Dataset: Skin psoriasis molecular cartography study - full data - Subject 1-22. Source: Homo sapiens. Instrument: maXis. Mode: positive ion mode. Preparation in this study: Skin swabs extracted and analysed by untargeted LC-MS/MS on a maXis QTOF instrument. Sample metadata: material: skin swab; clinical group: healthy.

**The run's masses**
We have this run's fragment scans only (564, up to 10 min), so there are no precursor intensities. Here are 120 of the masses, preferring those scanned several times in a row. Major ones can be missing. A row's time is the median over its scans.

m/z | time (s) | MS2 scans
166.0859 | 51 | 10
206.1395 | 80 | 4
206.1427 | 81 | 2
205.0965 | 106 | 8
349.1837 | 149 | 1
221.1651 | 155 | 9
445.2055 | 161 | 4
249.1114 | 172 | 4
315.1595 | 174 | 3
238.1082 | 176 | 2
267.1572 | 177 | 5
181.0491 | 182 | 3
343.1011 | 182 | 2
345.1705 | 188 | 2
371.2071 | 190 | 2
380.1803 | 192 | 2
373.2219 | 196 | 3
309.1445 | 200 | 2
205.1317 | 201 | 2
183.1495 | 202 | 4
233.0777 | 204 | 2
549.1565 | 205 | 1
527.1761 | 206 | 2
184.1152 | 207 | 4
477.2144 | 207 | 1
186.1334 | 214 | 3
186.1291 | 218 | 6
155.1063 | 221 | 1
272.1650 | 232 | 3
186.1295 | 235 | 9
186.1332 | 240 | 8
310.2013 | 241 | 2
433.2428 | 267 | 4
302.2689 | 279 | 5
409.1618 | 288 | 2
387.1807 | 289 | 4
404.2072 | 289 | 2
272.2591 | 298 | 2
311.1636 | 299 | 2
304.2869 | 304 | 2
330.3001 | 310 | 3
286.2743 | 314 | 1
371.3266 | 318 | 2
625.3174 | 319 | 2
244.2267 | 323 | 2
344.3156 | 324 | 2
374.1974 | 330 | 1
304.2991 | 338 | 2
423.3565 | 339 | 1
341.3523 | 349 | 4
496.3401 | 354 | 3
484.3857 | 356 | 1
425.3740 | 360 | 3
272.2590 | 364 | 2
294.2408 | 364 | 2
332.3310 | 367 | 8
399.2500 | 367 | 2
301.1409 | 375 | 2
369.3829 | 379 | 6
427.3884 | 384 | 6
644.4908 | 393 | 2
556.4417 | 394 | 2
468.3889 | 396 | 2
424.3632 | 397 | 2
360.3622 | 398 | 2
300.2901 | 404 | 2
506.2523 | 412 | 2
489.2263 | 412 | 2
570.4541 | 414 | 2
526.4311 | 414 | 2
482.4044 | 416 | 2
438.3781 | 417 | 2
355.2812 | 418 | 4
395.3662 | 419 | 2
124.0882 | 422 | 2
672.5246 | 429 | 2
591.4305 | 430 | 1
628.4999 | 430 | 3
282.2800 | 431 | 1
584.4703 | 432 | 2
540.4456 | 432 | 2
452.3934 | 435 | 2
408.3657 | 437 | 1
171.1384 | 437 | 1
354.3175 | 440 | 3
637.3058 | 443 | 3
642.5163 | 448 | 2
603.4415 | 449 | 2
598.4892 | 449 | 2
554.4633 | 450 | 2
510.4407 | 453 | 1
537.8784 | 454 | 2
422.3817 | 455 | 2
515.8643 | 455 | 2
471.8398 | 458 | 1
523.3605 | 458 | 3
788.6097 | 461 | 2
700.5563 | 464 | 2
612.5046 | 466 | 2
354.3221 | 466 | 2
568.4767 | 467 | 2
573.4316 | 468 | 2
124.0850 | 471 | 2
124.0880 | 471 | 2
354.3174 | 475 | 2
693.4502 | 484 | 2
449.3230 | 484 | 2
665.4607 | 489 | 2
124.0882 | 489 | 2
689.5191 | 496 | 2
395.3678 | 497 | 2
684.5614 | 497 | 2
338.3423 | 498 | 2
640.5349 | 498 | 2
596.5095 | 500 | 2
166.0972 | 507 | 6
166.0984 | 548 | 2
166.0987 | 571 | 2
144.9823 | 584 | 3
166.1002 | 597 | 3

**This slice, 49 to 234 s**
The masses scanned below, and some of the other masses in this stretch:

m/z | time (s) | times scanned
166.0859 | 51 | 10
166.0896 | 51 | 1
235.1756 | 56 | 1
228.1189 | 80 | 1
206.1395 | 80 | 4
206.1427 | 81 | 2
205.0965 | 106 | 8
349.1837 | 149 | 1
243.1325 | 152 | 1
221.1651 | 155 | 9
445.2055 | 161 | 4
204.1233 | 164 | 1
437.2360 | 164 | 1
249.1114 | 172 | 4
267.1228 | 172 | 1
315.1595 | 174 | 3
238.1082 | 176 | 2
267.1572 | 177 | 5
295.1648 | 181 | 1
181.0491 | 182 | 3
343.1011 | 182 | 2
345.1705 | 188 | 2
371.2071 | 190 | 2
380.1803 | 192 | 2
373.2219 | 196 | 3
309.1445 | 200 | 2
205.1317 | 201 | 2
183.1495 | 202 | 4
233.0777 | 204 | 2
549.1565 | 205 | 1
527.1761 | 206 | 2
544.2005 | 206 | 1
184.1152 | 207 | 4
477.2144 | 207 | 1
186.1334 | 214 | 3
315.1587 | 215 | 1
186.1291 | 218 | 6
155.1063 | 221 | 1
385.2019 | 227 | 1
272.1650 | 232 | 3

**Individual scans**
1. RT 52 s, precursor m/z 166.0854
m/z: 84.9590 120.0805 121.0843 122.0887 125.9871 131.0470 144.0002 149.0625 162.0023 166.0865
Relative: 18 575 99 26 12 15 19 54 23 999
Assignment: Likely Phenylalanine, NC(Cc1ccccc1)C(=O)O (C9H11NO2, [M+H]+). This scan alone may not settle the call. Confidence 0.79.
Chance of each structure for C9H11NO2 [M+H]+:
  Phenylalanine, NC(Cc1ccccc1)C(=O)O 0.79
  other 0.21
Peaks:
  166.0865 C9H12NO2+ precursor
  120.0805 C8H10N+ phenylalanine immonium

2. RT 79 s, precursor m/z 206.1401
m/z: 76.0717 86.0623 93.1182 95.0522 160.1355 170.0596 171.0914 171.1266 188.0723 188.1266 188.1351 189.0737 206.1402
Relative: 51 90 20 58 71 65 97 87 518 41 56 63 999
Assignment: Tentative composition C9H20NO4+. This scan alone may not settle the call.

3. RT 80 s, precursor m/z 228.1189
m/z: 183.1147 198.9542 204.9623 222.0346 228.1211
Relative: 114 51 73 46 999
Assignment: Tentative composition C9H19NNaO4+. This ion alone may not settle the call.

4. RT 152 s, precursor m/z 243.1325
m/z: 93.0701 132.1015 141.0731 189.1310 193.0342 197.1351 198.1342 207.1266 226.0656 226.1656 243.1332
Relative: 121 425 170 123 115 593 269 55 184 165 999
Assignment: Ion formula C11H19N2O4+; adduct and structure open. This scan alone may not settle the call.

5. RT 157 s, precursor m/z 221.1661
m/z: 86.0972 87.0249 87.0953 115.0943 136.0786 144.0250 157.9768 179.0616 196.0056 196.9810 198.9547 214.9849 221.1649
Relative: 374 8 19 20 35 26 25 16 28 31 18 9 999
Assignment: Ion C13H21N2O+, likely [M+H]+ of C13H20N2O; structure open. This scan alone may not settle the call. Confidence 0.88.
Chance of each structure for C13H20N2O [M+H]+:
  prilocaine, CCCNC(C)C(=O)Nc1ccccc1C 0.39
  other 0.61
Peaks:
  221.1649 C13H21N2O+ precursor
  86.0972 C5H12N+

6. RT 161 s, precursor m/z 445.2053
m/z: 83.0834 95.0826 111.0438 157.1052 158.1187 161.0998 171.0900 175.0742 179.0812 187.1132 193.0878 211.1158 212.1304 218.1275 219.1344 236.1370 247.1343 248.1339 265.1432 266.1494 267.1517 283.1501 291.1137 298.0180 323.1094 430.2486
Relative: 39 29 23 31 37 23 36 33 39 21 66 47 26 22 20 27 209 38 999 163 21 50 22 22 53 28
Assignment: [M+H]+ of C21H32O10; a weak lead is dihydrophaseic acid 4-O-glucoside, CC(C=CC1(O)C2(C)COC1(C)CC(OC1OC(CO)C(O)C(O)C1O)C2)=CC(=O)O or something close to it. This scan alone may not settle the call. Confidence 0.54.
Chance of each structure for C21H32O10 [M+H]+:
  dihydrophaseic acid 4-O-glucoside, CC(C=CC1(O)C2(C)COC1(C)CC(OC1OC(CO)C(O)C(O)C1O)C2)=CC(=O)O 0.47
  other 0.53
Peaks:
  265.1432 C15H21O4+
  247.1343 C15H19O3+
  211.1158 C8H19O6+

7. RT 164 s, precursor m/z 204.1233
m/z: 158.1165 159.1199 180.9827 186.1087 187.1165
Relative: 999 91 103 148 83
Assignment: Ion formula C9H18NO4+; adduct and structure open. This scan alone may not settle the call. Confidence 0.97.
Peaks:
  158.1165 C8H16NO2+

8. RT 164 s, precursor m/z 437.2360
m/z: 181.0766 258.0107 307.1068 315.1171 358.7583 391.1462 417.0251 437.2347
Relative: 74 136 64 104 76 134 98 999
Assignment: Ion formula C18H38NaO10+; adduct and structure open. This ion alone may not settle the call.

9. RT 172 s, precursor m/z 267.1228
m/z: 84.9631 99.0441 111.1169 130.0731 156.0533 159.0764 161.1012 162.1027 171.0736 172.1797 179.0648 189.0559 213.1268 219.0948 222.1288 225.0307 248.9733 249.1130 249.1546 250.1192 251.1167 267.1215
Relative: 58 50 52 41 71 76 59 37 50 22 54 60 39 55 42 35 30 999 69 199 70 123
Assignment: Tentative composition C14H19O5+. Confidence 0.68.
Peaks:
  267.1215 C14H19O5+ precursor
  249.1130 C14H17O4+
  189.0559 C11H9O3+
  111.1169 C8H15+
  99.0441 C5H7O2+

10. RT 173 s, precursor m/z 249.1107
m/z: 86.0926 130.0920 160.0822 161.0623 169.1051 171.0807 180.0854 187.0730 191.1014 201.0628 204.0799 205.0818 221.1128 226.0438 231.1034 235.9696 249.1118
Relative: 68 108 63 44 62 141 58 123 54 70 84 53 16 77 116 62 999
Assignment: Tentative composition C14H17O4+. This scan alone may not settle the call.

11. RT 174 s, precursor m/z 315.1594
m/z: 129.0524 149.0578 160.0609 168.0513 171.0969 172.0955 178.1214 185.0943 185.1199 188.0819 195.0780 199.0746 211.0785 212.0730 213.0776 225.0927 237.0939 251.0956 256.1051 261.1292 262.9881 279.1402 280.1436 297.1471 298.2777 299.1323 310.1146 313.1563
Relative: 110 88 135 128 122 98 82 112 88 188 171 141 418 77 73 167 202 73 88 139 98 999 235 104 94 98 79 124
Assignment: Ion C19H23O4+, likely [M+H]+ of C19H22O4; structure open.

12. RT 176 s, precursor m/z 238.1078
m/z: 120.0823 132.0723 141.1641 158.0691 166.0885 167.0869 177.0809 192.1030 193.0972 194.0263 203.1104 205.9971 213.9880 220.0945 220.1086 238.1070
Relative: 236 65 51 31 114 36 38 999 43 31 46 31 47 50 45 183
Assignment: Ion C12H16NO4+, likely [M+H]+ of C12H15NO4; structure open. Confidence 0.92. Likely class: Carboxylic acids and derivatives. This scan alone may not settle the call.
Chance of each structure for C12H15NO4 [M+H]+:
  N-lactoyl-phenylalanine, CC(O)C(=O)NC(Cc1ccccc1)C(=O)O 0.29
  3-hydroxypropionyl phenylalanine, O=C(CCO)NC(Cc1ccccc1)C(=O)O 0.05
  other 0.66
Peaks:
  238.1070 C12H16NO4+ precursor
  192.1030 C11H14NO2+

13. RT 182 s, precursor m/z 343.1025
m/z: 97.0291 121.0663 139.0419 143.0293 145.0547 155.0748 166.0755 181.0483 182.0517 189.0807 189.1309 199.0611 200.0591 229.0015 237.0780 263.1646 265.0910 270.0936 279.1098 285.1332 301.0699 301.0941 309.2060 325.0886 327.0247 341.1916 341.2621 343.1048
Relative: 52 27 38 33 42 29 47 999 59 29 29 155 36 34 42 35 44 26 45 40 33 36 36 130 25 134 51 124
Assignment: Ion C15H19O9+, likely [M+H]+ of C15H18O9; structure open. This scan alone may not settle the call. Confidence 0.77.
Peaks:
  343.1048 C15H19O9+ precursor
  199.0611 C9H11O5+
  181.0483 C9H9O4+
  97.0291 C5H5O2+

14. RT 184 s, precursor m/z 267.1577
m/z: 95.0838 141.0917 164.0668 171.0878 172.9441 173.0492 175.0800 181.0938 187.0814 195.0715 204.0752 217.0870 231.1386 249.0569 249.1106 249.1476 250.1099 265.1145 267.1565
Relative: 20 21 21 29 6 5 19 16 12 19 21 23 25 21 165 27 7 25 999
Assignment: Ion formula C15H23O4+; adduct and structure open. This scan alone may not settle the call.

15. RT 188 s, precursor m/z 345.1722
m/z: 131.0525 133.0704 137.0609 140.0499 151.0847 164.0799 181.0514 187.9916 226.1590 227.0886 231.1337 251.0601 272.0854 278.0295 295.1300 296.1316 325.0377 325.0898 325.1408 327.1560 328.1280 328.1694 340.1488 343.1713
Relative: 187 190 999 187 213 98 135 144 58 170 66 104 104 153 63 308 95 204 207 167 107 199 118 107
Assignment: Ion formula C20H25O5+; adduct and structure open. This scan alone may not settle the call. Much of the strong signal is not assigned to this ion.

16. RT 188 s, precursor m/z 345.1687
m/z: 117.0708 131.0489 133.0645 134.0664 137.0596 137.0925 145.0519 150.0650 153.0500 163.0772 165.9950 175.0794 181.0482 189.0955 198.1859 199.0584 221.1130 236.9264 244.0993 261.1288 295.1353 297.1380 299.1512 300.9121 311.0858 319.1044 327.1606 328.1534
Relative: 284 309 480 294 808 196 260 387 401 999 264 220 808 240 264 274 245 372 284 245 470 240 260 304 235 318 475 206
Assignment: Ion formula C20H25O5+; adduct and structure open. Much of the strong signal is not assigned to this ion.

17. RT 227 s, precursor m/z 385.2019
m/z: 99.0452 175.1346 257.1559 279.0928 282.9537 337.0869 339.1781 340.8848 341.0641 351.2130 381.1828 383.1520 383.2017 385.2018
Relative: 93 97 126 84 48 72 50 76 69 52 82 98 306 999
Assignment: Losses from the precursor: H2S to 351.2130. Fragments with one fitting formula: 99.0452 C5H7O2+. Formula: undetermined. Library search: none.

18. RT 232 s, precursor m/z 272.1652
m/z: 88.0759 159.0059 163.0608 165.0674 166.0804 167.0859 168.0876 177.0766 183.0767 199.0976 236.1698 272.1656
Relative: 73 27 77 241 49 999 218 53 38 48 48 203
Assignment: Ion formula C17H22NO2+; adduct and structure open. Confidence 0.96. Likely class: Benzene and substituted derivatives. This scan alone may not settle the call.
Peaks:
  272.1656 C17H22NO2+ precursor
  167.0859 C13H11+
  88.0759 C4H10NO+

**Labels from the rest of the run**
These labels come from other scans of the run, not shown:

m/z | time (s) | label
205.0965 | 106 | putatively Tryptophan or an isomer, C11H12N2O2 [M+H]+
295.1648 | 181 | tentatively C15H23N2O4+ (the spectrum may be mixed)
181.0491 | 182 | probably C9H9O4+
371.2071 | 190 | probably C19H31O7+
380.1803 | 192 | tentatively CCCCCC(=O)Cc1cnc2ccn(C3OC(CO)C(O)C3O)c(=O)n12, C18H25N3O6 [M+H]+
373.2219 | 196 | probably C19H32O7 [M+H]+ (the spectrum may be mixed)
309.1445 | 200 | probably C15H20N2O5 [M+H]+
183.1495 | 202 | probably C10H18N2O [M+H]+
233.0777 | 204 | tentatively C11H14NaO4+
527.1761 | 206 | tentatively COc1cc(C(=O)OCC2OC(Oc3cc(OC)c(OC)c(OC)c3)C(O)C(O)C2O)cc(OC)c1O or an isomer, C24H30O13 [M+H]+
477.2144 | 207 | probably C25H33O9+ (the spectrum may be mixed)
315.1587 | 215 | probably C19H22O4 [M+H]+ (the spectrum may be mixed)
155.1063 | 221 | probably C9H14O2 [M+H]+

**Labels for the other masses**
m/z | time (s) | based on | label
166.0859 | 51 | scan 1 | likely Phenylalanine, C9H11NO2 [M+H]+
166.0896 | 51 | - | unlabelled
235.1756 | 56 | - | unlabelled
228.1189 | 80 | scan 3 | tentatively C9H19NNaO4+
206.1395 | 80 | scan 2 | tentatively C9H20NO4+
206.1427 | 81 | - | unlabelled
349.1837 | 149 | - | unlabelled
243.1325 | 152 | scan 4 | probably C11H19N2O4+
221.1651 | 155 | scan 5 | probably C13H20N2O [M+H]+
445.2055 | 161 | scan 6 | tentatively dihydrophaseic acid 4-O-glucoside or an isomer, C21H32O10 [M+H]+
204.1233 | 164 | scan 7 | probably C9H18NO4+
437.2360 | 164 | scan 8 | probably C18H38NaO10+
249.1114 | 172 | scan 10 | tentatively C14H17O4+
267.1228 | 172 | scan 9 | tentatively C14H19O5+
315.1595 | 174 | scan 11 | probably C19H22O4 [M+H]+
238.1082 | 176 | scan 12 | probably C12H15NO4 [M+H]+
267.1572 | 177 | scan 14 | probably C15H23O4+
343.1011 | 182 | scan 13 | probably C15H18O9 [M+H]+
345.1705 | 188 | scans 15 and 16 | probably C20H25O5+ (the spectrum may be mixed)
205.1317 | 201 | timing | probably [M+Na]+ of the molecule that gives 183.1495 (C10H18N2O)
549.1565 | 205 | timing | probably [M+Na]+ of the molecule that gives 527.1761 (C24H30O13)
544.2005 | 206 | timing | probably [M+NH4]+ of the molecule that gives 527.1761 (C24H30O13)
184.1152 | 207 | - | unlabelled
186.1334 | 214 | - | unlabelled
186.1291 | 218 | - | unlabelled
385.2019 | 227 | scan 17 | unlabelled
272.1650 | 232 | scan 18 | probably C17H22NO2+

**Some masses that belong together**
- At 202 s, 2 masses probably come from one molecule, C10H18N2O: 183.1495 [M+H]+ and 205.1317 [M+Na]+.
- At 206 s, 3 masses probably come from one molecule, tentatively COc1cc(C(=O)OCC2OC(Oc3cc(OC)c(OC)c(OC)c3)C(O)C(O)C2O)cc(OC)c1O or an isomer (C24H30O13): 527.1761 [M+H]+, 549.1565 [M+Na]+ and 544.2005 [M+NH4]+.